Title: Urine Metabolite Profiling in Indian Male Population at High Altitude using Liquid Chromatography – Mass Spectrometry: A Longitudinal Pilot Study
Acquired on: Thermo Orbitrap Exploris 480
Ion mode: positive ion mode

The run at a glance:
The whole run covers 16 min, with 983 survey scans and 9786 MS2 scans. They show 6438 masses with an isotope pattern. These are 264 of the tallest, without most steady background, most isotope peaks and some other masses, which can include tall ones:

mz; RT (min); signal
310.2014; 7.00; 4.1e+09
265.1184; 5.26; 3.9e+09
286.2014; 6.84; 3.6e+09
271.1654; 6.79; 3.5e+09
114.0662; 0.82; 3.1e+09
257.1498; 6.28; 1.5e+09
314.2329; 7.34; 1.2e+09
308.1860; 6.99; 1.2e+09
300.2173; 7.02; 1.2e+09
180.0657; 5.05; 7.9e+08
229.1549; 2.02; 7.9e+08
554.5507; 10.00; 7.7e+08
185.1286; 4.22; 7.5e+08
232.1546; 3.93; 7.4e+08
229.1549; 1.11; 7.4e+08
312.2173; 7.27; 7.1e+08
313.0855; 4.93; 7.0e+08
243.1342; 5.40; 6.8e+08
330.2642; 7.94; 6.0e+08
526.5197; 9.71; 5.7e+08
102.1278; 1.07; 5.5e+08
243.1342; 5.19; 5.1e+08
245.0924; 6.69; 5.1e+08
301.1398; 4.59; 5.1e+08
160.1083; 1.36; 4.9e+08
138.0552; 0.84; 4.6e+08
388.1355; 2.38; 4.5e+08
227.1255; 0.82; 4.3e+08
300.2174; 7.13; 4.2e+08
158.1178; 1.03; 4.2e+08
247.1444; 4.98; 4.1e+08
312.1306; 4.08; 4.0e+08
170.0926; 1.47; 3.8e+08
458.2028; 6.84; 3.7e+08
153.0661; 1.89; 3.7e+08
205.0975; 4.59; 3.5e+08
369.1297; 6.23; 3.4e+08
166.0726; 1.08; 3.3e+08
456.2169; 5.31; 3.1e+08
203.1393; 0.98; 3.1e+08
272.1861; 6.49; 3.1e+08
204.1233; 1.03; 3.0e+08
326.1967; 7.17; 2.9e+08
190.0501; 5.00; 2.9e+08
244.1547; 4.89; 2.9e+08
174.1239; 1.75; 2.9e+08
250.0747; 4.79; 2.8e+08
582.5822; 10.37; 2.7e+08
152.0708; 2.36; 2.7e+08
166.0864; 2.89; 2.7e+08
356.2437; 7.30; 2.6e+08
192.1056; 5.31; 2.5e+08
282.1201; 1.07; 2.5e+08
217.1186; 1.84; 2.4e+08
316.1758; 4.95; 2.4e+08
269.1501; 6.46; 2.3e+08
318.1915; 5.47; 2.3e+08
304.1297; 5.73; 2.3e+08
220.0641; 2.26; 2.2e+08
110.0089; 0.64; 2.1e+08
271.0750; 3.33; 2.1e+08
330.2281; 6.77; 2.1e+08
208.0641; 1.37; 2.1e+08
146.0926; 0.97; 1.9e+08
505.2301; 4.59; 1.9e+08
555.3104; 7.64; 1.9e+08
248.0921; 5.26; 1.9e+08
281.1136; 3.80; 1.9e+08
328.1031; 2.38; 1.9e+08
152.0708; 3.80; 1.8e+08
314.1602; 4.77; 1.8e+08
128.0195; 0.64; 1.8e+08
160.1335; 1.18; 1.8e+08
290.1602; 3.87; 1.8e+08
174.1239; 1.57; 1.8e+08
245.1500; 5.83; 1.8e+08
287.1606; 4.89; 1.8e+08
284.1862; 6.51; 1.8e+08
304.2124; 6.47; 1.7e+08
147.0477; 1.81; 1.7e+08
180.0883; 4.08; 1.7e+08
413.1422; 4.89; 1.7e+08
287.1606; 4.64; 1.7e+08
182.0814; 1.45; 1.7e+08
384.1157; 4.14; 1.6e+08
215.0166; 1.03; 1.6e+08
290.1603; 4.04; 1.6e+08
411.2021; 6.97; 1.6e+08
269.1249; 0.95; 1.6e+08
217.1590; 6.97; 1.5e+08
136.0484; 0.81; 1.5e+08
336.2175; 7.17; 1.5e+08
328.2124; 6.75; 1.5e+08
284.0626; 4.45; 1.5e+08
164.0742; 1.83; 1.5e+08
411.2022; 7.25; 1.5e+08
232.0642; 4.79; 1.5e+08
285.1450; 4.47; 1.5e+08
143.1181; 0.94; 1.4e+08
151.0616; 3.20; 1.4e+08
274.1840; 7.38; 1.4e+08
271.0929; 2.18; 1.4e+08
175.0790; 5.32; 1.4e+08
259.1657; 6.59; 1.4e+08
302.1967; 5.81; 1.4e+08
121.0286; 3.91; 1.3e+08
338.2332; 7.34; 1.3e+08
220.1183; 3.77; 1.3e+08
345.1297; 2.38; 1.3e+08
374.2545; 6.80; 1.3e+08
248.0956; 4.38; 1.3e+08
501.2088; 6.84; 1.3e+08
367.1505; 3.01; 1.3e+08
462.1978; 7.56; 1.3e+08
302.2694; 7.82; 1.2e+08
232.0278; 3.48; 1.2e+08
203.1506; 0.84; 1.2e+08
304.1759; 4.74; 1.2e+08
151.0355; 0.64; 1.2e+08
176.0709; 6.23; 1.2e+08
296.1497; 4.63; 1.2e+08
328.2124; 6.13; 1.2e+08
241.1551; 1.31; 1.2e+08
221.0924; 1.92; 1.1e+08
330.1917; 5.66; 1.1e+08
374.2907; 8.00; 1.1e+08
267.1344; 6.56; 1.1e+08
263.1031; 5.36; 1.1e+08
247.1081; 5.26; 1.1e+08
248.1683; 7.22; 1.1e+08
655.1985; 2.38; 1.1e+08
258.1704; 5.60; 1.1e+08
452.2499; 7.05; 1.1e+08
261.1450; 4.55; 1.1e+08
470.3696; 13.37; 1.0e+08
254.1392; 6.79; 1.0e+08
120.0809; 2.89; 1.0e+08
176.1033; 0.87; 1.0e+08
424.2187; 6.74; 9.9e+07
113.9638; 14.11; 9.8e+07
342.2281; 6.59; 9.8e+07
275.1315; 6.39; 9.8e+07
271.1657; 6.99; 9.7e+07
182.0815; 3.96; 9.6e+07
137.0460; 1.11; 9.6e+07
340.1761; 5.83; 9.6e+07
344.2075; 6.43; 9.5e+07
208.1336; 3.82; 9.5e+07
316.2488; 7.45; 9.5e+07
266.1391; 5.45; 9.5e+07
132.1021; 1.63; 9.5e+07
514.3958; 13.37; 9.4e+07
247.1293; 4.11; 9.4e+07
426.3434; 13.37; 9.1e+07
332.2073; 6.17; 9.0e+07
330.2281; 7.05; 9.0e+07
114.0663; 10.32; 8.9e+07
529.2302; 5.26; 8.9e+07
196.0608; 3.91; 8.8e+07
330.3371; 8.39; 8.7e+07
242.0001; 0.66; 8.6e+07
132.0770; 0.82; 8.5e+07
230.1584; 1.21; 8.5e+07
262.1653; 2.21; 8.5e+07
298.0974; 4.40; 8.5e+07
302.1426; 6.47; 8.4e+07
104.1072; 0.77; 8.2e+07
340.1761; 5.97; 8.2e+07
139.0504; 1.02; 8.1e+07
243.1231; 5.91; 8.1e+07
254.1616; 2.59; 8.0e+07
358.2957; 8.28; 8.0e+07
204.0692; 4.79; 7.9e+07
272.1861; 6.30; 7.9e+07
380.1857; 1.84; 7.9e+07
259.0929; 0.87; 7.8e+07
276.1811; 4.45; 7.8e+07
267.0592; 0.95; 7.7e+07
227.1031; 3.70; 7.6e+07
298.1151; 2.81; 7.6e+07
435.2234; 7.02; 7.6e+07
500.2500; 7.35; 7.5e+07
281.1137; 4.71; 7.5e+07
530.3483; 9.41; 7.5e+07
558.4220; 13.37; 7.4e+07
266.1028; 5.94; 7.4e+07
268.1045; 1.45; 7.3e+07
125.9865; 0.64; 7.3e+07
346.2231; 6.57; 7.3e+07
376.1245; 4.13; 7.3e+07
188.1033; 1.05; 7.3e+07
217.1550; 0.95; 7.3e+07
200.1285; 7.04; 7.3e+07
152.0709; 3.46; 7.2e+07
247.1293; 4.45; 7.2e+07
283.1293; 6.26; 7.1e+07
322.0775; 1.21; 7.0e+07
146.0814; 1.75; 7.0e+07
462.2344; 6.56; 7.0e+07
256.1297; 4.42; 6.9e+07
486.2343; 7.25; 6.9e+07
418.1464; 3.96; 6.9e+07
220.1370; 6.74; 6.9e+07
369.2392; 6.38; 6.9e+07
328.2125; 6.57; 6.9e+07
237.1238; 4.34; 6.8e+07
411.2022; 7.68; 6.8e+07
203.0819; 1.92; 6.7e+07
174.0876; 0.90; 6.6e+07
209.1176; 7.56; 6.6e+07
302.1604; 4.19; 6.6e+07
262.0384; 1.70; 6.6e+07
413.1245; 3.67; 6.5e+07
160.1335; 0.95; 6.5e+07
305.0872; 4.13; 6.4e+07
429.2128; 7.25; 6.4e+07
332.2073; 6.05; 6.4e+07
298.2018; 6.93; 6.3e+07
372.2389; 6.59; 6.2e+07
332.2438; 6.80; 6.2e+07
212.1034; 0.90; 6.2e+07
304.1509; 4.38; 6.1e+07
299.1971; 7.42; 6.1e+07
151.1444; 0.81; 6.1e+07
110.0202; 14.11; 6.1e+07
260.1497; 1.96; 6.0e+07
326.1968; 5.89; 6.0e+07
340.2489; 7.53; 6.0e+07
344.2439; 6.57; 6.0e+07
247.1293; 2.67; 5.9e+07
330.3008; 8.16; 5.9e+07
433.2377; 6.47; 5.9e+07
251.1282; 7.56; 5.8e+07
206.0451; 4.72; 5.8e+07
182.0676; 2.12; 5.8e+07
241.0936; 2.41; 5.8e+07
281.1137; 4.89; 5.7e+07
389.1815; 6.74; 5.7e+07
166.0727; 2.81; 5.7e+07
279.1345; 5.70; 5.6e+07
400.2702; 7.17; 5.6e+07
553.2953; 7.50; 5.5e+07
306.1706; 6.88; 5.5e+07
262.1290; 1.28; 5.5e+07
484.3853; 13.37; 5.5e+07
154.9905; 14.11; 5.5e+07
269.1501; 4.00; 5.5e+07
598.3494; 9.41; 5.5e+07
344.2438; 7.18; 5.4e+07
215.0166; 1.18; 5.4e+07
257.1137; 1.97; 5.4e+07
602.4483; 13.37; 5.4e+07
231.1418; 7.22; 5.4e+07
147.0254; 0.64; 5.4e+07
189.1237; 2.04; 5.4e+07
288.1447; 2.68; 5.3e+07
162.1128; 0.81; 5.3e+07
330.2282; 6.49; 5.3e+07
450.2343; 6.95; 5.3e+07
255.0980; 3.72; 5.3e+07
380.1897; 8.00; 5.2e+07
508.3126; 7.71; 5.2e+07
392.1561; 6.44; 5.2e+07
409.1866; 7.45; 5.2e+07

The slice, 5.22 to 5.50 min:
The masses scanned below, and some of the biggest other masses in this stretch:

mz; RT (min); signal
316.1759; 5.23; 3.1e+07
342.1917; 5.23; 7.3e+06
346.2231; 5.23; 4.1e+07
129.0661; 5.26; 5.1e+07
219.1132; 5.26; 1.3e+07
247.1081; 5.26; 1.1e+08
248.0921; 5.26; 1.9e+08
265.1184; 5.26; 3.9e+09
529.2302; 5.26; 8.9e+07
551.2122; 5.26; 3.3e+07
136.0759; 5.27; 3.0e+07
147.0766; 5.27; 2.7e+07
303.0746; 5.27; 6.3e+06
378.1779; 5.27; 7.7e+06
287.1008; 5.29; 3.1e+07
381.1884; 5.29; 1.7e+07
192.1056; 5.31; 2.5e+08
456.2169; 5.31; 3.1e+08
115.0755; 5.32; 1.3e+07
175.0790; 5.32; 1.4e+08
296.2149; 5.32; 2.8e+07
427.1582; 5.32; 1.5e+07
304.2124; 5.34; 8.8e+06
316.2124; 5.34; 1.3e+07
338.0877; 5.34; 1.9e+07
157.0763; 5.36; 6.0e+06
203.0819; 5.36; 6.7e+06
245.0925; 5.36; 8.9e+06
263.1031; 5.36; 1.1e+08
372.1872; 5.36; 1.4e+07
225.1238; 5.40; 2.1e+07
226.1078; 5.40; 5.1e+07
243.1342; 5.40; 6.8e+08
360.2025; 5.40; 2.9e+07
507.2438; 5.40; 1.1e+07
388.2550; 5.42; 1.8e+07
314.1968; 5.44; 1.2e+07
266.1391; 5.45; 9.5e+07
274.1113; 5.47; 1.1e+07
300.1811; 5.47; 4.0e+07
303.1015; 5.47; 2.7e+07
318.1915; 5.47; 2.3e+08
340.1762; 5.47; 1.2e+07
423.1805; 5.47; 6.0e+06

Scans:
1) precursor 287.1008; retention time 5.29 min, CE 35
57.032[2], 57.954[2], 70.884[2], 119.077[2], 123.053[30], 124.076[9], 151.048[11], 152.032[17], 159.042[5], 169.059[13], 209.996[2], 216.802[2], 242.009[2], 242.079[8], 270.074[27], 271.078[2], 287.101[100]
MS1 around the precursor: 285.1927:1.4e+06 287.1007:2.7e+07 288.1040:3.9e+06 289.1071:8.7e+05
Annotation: Formula C13H16N2O4, ion [M+Na]+. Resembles Phenylacetylglutamine (NC(=O)CCC(NC(=O)Cc1ccccc1)C(=O)O) but not peak for peak; possibly an isomer. Class: Organic acids and derivatives / Carboxylic acids and derivatives.
Peak assignments:
  m/z 123.053 C4H8N2NaO+
  m/z 151.048 C5H8N2NaO2+
  m/z 152.032 C5H7NNaO3+
  m/z 169.059 C5H10N2NaO3+
  m/z 270.074 C13H13NNaO4+
  m/z 287.101 C13H16N2NaO4+ precursor

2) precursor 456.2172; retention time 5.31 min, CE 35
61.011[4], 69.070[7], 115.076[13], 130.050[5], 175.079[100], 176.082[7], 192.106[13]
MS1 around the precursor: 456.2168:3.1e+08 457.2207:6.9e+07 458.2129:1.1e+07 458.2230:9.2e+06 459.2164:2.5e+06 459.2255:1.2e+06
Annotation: Candidate ion formulas, none certain: C21H34N3O6S+, score 0.81. The first would be C21H33N3O6S as [M+H]+. Assuming C21H34N3O6S+: peaks explained: 192.106 C8H18NO2S+, 175.079 C8H15O2S+, 130.050 C5H8NO3+, 115.076 C6H11O2+, 69.070 C5H9+.

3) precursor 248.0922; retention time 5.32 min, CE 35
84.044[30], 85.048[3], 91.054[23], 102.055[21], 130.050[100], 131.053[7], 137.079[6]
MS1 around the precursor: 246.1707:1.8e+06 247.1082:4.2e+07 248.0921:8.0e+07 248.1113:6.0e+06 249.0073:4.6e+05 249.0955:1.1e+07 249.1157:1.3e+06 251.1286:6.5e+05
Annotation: Tentatively N-Phenylacetylglutamic acid, O=C(O)CCC(NC(=O)Cc1ccccc1)C(=O)O or a related isomer (C13H15NO5, [M+H-H2O]+). Likely class: Carboxylic acids and derivatives.
Peak assignments:
  m/z 84.044 C4H6NO+
  m/z 91.054 C7H7+
  m/z 102.055 C4H8NO2+
  m/z 130.050 C5H8NO3+
Ranked candidates for C13H15NO5 [M+H-H2O]+:
  N-Phenylacetylglutamic acid, O=C(O)CCC(NC(=O)Cc1ccccc1)C(=O)O, p=0.44
  none of these, p=0.56

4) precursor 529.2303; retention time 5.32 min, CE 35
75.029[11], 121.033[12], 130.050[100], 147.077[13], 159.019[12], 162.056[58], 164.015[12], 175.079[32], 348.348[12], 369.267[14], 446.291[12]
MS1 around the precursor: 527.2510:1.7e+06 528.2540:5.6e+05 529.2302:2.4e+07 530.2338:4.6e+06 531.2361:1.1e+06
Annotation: [2M+H]+ of C13H16N2O4, probably Phenylacetylglutamine, NC(=O)CCC(NC(=O)Cc1ccccc1)C(=O)O. Likely class: Carboxylic acids and derivatives. This ion alone may not settle the call.
Peak assignments:
  m/z 130.050 C5H8NO3+ (*C(CCC(N)=O)C(=O)O)
  m/z 147.077 C5H11N2O3+ (*NC(CCC(N)=O)C(=O)O)
  m/z 162.056 C9H8NO2+

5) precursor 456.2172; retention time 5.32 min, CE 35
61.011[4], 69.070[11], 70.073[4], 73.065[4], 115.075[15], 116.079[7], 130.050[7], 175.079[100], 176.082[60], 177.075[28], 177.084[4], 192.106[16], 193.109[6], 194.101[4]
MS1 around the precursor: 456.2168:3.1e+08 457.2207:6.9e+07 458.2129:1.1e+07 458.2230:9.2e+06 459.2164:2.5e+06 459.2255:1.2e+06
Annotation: Candidate ion formulas, none certain: C21H34N3O6S+, score 0.63. The first would be C21H33N3O6S as [M+H]+. Assuming C21H34N3O6S+: peaks explained: 192.106 C8H18NO2S+, 176.082 C9H10N3O+, 175.079 C8H15O2S+, 130.050 C5H8NO3+, 115.075 C6H11O2+, 73.065 C4H9O+, 69.070 C5H9+, 61.011 C2H5S+.

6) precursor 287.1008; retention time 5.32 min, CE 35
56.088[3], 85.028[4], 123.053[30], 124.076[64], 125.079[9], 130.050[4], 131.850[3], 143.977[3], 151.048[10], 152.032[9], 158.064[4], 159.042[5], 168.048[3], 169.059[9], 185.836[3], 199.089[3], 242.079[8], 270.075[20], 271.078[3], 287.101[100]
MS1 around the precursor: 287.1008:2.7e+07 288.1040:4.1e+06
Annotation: [M+Na]+ of C13H16N2O4; best candidate, uncertain: Phenylacetylglutamine, NC(=O)CCC(NC(=O)Cc1ccccc1)C(=O)O. Likely class: Carboxylic acids and derivatives.
Peak assignments:
  m/z 85.028 C4H5O2+
  m/z 123.053 C4H8N2NaO+
  m/z 124.076 C7H10NO+
  m/z 130.050 C5H8NO3+
  m/z 151.048 C5H8N2NaO2+
  m/z 152.032 C5H7NNaO3+
  m/z 159.042 C8H8NaO2+
  m/z 169.059 C5H10N2NaO3+
  m/z 242.079 C12H13NNaO3+
  m/z 270.075 C13H13NNaO4+
  m/z 287.101 C13H16N2NaO4+ precursor
Ranked candidates for C13H16N2O4 [M+Na]+:
  Phenylacetylglutamine, NC(=O)CCC(NC(=O)Cc1ccccc1)C(=O)O, p=0.52
  none of these, p=0.48

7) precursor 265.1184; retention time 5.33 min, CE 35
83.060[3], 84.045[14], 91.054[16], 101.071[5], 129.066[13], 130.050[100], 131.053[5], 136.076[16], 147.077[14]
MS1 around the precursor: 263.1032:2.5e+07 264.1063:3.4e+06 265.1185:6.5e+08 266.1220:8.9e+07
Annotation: Comes out with scan 4, and the two masses fit one molecule, C13H16N2O4, as [2M+H]+ there and [M+H]+ here. Phenylacetylglutamine, C13H16N2O4, [M+H]+, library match (level 2). SMILES NC(=O)CCC(NC(=O)Cc1ccccc1)C(=O)O.
Peak assignments:
  m/z 83.060 C4H7N2+
  m/z 84.045 C4H6NO+
  m/z 91.054 C7H7+ benzyl/tropylium
  m/z 101.071 C4H9N2O+
  m/z 129.066 C5H9N2O2+
  m/z 130.050 C5H8NO3+ (*C(CCC(N)=O)C(=O)O)
  m/z 136.076 C8H10NO+ (*NC(=O)Cc1ccccc1)
  m/z 147.077 C5H11N2O3+ (*NC(CCC(N)=O)C(=O)O)

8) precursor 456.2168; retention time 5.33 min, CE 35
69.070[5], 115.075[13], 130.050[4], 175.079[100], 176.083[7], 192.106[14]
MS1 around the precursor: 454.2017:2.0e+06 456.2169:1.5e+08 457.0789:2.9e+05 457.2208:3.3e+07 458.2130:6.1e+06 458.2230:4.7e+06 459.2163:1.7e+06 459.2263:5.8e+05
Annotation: Candidate ion formulas, none certain: C21H34N3O6S+, score 0.54. The first would be C21H33N3O6S as [M+H]+. Assuming C21H34N3O6S+: fragments: 192.106 C8H18NO2S+, 175.079 C8H15O2S+, 130.050 C5H8NO3+, 115.075 C6H11O2+, 69.070 C5H9+.

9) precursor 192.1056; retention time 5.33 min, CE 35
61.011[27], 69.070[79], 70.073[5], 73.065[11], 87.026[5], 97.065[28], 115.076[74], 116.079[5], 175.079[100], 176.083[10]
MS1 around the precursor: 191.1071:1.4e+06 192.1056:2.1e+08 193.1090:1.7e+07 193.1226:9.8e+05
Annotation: Composition C8H18NO2S+; not identified further.
Peak assignments:
  m/z 61.011 C2H5S+
  m/z 69.070 C5H9+
  m/z 73.065 C4H9O+
  m/z 87.026 C4H7S+
  m/z 97.065 C6H9O+
  m/z 115.076 C6H11O2+
  m/z 175.079 C8H15O2S+

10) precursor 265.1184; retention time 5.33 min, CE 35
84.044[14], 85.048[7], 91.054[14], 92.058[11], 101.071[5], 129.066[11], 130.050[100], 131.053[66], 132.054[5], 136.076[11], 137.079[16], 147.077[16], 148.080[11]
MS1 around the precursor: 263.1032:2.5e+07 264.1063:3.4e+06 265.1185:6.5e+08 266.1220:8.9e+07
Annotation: Comes out with scan 4, and the two masses fit one molecule, C13H16N2O4, as [2M+H]+ there and [M+H]+ here. Phenylacetylglutamine, NC(=O)CCC(NC(=O)Cc1ccccc1)C(=O)O; C13H16N2O4, [M+H]+. No standard was run. Likely class: Carboxylic acids and derivatives.
Peak assignments:
  m/z 84.044 C4H6NO+
  m/z 91.054 C7H7+ benzyl/tropylium
  m/z 101.071 C4H9N2O+
  m/z 129.066 C5H9N2O2+
  m/z 130.050 C5H8NO3+ (*C(CCC(N)=O)C(=O)O)
  m/z 136.076 C8H10NO+ (*NC(=O)Cc1ccccc1)
  m/z 147.077 C5H11N2O3+ (*NC(CCC(N)=O)C(=O)O)
Ranked candidates for C13H16N2O4 [M+H]+:
  Phenylacetylglutamine, NC(=O)CCC(NC(=O)Cc1ccccc1)C(=O)O, p=1.00
  none of these, p=0.00

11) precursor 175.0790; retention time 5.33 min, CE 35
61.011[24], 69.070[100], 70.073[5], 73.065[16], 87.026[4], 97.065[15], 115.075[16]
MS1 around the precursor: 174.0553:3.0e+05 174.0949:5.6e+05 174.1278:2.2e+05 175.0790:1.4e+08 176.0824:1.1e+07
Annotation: Comes out with scan 9, which has this ion among its fragments, so it may be a piece broken off in the ion source. Going by this scan only: Composition C8H15O2S+; not identified further.
Peak assignments:
  m/z 61.011 C2H5S+
  m/z 69.070 C5H9+
  m/z 73.065 C4H9O+
  m/z 97.065 C6H9O+
  m/z 115.075 C6H11O2+

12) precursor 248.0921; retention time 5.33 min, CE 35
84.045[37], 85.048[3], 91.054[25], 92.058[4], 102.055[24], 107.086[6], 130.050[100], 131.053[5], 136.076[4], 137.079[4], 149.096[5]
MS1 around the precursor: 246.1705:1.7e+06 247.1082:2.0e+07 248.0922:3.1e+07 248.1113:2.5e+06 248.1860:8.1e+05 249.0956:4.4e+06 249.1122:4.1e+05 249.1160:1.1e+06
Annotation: Appears at about the same time as scan 4, and the two masses fit one molecule, C13H16N2O4, as [2M+H]+ there and [M+H-NH3]+ here. From this scan alone: Tentatively N-Phenylacetylglutamic acid, O=C(O)CCC(NC(=O)Cc1ccccc1)C(=O)O or a related isomer (C13H15NO5, [M+H-H2O]+).
Peak assignments:
  m/z 84.045 C4H6NO+
  m/z 91.054 C7H7+
  m/z 102.055 C4H8NO2+
  m/z 107.086 C8H11+
  m/z 130.050 C5H8NO3+
  m/z 149.096 C10H13O+
Ranked candidates for C13H15NO5 [M+H-H2O]+:
  N-Phenylacetylglutamic acid, O=C(O)CCC(NC(=O)Cc1ccccc1)C(=O)O, p=0.44
  none of these, p=0.56

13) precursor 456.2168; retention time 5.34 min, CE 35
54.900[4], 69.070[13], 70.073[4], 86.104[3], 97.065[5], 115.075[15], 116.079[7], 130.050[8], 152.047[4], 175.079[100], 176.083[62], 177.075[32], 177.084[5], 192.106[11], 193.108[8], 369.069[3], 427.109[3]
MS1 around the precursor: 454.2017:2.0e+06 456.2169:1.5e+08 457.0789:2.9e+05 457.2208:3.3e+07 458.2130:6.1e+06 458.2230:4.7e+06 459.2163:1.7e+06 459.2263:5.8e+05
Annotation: Candidate ion formulas, none certain: C21H34N3O6S+, score 0.53. The first would be C21H33N3O6S as [M+H]+. Assuming C21H34N3O6S+: assigned ions: 192.106 C8H18NO2S+, 176.083 C9H10N3O+, 175.079 C8H15O2S+, 130.050 C5H8NO3+, 115.075 C6H11O2+, 97.065 C6H9O+, 69.070 C5H9+.

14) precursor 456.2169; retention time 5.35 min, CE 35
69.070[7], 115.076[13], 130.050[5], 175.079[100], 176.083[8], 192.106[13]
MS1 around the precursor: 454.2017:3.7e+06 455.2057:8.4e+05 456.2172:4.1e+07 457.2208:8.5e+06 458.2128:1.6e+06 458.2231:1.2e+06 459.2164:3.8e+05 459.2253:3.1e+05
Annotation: Candidate ion formulas, none certain: C21H34N3O6S+, score 0.62. The first would be C21H33N3O6S as [M+H]+. Assuming C21H34N3O6S+: peaks explained: 192.106 C8H18NO2S+, 175.079 C8H15O2S+, 130.050 C5H8NO3+, 115.076 C6H11O2+, 69.070 C5H9+.

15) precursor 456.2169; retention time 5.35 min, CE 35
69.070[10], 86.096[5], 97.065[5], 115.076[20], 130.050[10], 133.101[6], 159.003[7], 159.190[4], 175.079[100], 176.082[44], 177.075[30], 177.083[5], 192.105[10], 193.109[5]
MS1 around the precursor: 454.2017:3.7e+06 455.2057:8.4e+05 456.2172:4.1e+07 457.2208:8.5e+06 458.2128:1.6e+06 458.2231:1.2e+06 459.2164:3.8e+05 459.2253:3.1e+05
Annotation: Candidate ion formulas, none certain: C21H34N3O6S+, score 0.60. The first would be C21H33N3O6S as [M+H]+. Assuming C21H34N3O6S+: assigned ions: 192.105 C8H18NO2S+, 175.079 C8H15O2S+, 159.003 C4H3N2O5+, 133.101 C10H13+, 130.050 C5H8NO3+, 115.076 C6H11O2+, 97.065 C6H9O+, 86.096 C5H12N+, 69.070 C5H9+.

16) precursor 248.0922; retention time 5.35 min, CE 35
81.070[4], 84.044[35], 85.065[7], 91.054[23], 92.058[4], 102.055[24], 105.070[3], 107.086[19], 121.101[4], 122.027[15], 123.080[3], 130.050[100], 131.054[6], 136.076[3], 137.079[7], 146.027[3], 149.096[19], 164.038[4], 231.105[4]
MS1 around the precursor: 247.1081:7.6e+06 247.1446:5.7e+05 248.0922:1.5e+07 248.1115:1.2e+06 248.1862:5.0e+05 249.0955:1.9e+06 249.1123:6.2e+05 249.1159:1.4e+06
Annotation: Appears at about the same time as scan 4, and together they fit one molecule, C13H16N2O4, as [2M+H]+ there and [M+H-NH3]+ here. From this scan alone: [M+H-H2O]+ of C13H15NO5; best candidate, uncertain: N-Phenylacetylglutamic acid, O=C(O)CCC(NC(=O)Cc1ccccc1)C(=O)O. Likely class: Carboxylic acids and derivatives.
Peak assignments:
  m/z 81.070 C6H9+
  m/z 84.044 C4H6NO+
  m/z 85.065 C5H9O+
  m/z 91.054 C7H7+
  m/z 102.055 C4H8NO2+
  m/z 107.086 C8H11+
  m/z 130.050 C5H8NO3+
  m/z 149.096 C10H13O+
Ranked candidates:
  N-Phenylacetylglutamic acid, O=C(O)CCC(NC(=O)Cc1ccccc1)C(=O)O as [M+H-H2O]+, p=0.65
  5-oxo-1-(2-phenylacetyl)pyrrolidine-2-carboxylic acid, O=C(O)C1CCC(=O)N1C(=O)Cc1ccccc1 as [M+H]+, p=0.12
  none of these, p=0.23

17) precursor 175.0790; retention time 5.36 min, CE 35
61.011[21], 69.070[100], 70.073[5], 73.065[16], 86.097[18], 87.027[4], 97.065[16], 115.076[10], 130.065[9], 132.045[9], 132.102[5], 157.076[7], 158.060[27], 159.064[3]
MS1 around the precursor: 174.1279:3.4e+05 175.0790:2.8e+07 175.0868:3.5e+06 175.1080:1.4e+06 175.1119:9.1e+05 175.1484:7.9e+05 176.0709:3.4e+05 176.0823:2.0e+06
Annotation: Elutes with scan 9, which has this ion among its fragments, so it may be a piece broken off in the ion source. From this scan alone: Fragments with one fitting formula: 115.076 C6H11O2+, 97.065 C6H9O+, 73.065 C4H9O+, 69.070 C5H9+.

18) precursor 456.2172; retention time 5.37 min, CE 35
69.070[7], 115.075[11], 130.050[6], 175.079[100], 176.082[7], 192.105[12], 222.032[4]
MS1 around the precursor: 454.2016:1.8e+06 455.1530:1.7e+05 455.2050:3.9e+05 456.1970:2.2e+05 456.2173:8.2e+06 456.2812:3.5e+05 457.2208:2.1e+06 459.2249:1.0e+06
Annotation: Fragments with one fitting formula: 130.050 C5H8NO3+, 115.075 C6H11O2+, 69.070 C5H9+.

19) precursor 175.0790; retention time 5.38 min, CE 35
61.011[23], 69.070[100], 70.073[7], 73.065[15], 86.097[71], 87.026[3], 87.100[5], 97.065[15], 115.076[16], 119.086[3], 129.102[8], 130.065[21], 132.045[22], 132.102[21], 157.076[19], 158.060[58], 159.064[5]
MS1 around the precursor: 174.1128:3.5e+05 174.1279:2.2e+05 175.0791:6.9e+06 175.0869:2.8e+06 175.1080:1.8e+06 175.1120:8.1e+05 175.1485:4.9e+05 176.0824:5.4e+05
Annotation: Elutes with scan 9, which has this ion among its fragments, so it may be a piece broken off in the ion source. From this scan alone: Fragments with one fitting formula: 129.102 C6H13N2O+, 115.076 C6H11O2+, 97.065 C6H9O+, 73.065 C4H9O+, 69.070 C5H9+.

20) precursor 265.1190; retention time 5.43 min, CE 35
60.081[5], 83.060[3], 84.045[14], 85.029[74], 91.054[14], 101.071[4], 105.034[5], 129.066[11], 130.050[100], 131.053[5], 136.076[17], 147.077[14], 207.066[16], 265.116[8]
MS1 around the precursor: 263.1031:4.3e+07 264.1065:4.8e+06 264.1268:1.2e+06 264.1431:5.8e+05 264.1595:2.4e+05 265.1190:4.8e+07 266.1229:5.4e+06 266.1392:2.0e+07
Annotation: Elutes with scan 4, and the two masses fit one molecule, C13H16N2O4, as [2M+H]+ there and [M+H]+ here. [M+H]+ of C13H16N2O4, probably Phenylacetylglutamine, NC(=O)CCC(NC(=O)Cc1ccccc1)C(=O)O. Likely class: Carboxylic acids and derivatives.
Peak assignments:
  m/z 60.081 C3H10N+
  m/z 84.045 C4H6NO+
  m/z 85.029 C4H5O2+
  m/z 91.054 C7H7+ benzyl/tropylium
  m/z 105.034 C7H5O+
  m/z 129.066 C5H9N2O2+
  m/z 130.050 C5H8NO3+ (*C(CCC(N)=O)C(=O)O)
  m/z 136.076 C8H10NO+ (*NC(=O)Cc1ccccc1)
  m/z 147.077 C5H11N2O3+ (*NC(CCC(N)=O)C(=O)O)
  m/z 207.066 C11H11O4+
  m/z 265.116 C13H17N2O4+ precursor
Ranked candidates for C13H16N2O4 [M+H]+:
  Phenylacetylglutamine, NC(=O)CCC(NC(=O)Cc1ccccc1)C(=O)O, p=0.84
  none of these, p=0.16

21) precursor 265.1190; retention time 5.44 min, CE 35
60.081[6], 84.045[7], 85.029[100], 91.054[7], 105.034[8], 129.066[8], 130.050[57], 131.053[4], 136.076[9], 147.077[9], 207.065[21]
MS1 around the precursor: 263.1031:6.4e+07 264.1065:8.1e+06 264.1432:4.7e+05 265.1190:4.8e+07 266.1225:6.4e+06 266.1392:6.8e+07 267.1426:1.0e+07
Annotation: Comes out with scan 4, and the two masses fit one molecule, C13H16N2O4, as [2M+H]+ there and [M+H]+ here. [M+H]+ of C13H16N2O4, probably Phenylacetylglutamine, NC(=O)CCC(NC(=O)Cc1ccccc1)C(=O)O. Likely class: Carboxylic acids and derivatives.
Peak assignments:
  m/z 60.081 C3H10N+
  m/z 84.045 C4H6NO+
  m/z 85.029 C4H5O2+
  m/z 91.054 C7H7+ benzyl/tropylium
  m/z 105.034 C7H5O+
  m/z 129.066 C5H9N2O2+
  m/z 130.050 C5H8NO3+ (*C(CCC(N)=O)C(=O)O)
  m/z 136.076 C8H10NO+ (*NC(=O)Cc1ccccc1)
  m/z 147.077 C5H11N2O3+ (*NC(CCC(N)=O)C(=O)O)
  m/z 207.065 C11H11O4+
Ranked candidates for C13H16N2O4 [M+H]+:
  Phenylacetylglutamine, NC(=O)CCC(NC(=O)Cc1ccccc1)C(=O)O, p=0.84
  none of these, p=0.16

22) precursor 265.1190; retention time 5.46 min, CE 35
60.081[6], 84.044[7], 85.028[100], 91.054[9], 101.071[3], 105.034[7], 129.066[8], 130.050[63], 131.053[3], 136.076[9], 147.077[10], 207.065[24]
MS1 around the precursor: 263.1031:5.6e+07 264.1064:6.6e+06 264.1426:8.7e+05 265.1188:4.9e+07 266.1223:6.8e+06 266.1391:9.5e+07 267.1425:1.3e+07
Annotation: Appears at about the same time as scan 4, and together they fit one molecule, C13H16N2O4, as [2M+H]+ there and [M+H]+ here. [M+H]+ of C13H16N2O4, probably Phenylacetylglutamine, NC(=O)CCC(NC(=O)Cc1ccccc1)C(=O)O. Likely class: Carboxylic acids and derivatives.
Peak assignments:
  m/z 60.081 C3H10N+
  m/z 84.044 C4H6NO+
  m/z 85.028 C4H5O2+
  m/z 91.054 C7H7+ benzyl/tropylium
  m/z 105.034 C7H5O+
  m/z 129.066 C5H9N2O2+
  m/z 130.050 C5H8NO3+ (*C(CCC(N)=O)C(=O)O)
  m/z 136.076 C8H10NO+ (*NC(=O)Cc1ccccc1)
  m/z 147.077 C5H11N2O3+ (*NC(CCC(N)=O)C(=O)O)
  m/z 207.065 C11H11O4+
Ranked candidates for C13H16N2O4 [M+H]+:
  Phenylacetylglutamine, NC(=O)CCC(NC(=O)Cc1ccccc1)C(=O)O, p=0.84
  none of these, p=0.16

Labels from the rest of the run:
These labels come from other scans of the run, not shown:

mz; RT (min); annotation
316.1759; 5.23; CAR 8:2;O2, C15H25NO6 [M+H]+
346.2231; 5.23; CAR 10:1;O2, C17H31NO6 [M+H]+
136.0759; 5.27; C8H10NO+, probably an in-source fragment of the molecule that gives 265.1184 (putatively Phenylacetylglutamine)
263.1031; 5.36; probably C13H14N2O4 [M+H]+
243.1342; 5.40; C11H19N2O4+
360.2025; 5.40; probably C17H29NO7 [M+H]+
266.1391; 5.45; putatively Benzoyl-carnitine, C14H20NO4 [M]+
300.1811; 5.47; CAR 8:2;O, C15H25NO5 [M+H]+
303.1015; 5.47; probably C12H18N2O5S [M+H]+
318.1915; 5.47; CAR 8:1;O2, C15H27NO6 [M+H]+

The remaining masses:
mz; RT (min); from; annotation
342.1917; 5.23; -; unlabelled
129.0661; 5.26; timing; probably an in-source fragment of the molecule that gives 265.1184 (putatively Phenylacetylglutamine)
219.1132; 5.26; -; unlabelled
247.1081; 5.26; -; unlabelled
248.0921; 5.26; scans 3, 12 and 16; tentatively N-Phenylacetylglutamic acid or an isomer, C13H15NO5 [M+H-H2O]+
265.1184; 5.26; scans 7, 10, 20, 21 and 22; putatively Phenylacetylglutamine, C13H16N2O4 [M+H]+
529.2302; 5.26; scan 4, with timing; probably [2M+H]+ of the molecule that gives 265.1184 (putatively Phenylacetylglutamine)
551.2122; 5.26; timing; probably [2M+Na]+ of the molecule that gives 265.1184 (putatively Phenylacetylglutamine)
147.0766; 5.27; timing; probably an in-source fragment of the molecule that gives 265.1184 (putatively Phenylacetylglutamine)
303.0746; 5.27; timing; probably [M+K]+ of the molecule that gives 265.1184 (putatively Phenylacetylglutamine)
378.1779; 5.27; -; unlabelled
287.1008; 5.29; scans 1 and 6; tentatively Phenylacetylglutamine or an isomer, C13H16N2O4 [M+Na]+
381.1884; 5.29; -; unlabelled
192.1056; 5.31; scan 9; C8H18NO2S+
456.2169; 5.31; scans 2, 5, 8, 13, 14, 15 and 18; unlabelled
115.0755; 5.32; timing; probably an in-source fragment of the molecule that gives 192.1056 (C8H18NO2S+)
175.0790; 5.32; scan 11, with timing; C8H15O2S+, probably an in-source fragment of the molecule that gives 192.1056 (C8H18NO2S+)
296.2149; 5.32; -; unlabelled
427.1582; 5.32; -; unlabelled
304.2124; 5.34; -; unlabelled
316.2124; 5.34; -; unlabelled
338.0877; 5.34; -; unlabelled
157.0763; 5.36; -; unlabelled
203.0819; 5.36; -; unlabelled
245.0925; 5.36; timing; probably [M+H-H2O]+ of the molecule that gives 263.1031 (C13H14N2O4)
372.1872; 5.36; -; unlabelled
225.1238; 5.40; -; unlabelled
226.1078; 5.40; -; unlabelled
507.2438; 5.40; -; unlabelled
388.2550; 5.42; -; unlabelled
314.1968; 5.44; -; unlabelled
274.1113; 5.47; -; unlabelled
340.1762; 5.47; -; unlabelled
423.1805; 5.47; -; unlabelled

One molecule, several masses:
- At 5.26 min, 7 masses probably come from one molecule, putatively Phenylacetylglutamine (C13H16N2O4): 265.1184 [M+H]+, 303.0746 [M+K]+, 529.2302 [2M+H]+, 551.2122 [2M+Na]+, 129.0661 fragment, 136.0759 fragment and 147.0766 fragment.
- At 5.36 min, 2 masses probably come from one molecule, C13H14N2O4: 263.1031 [M+H]+ and 245.0925 [M+H-H2O]+.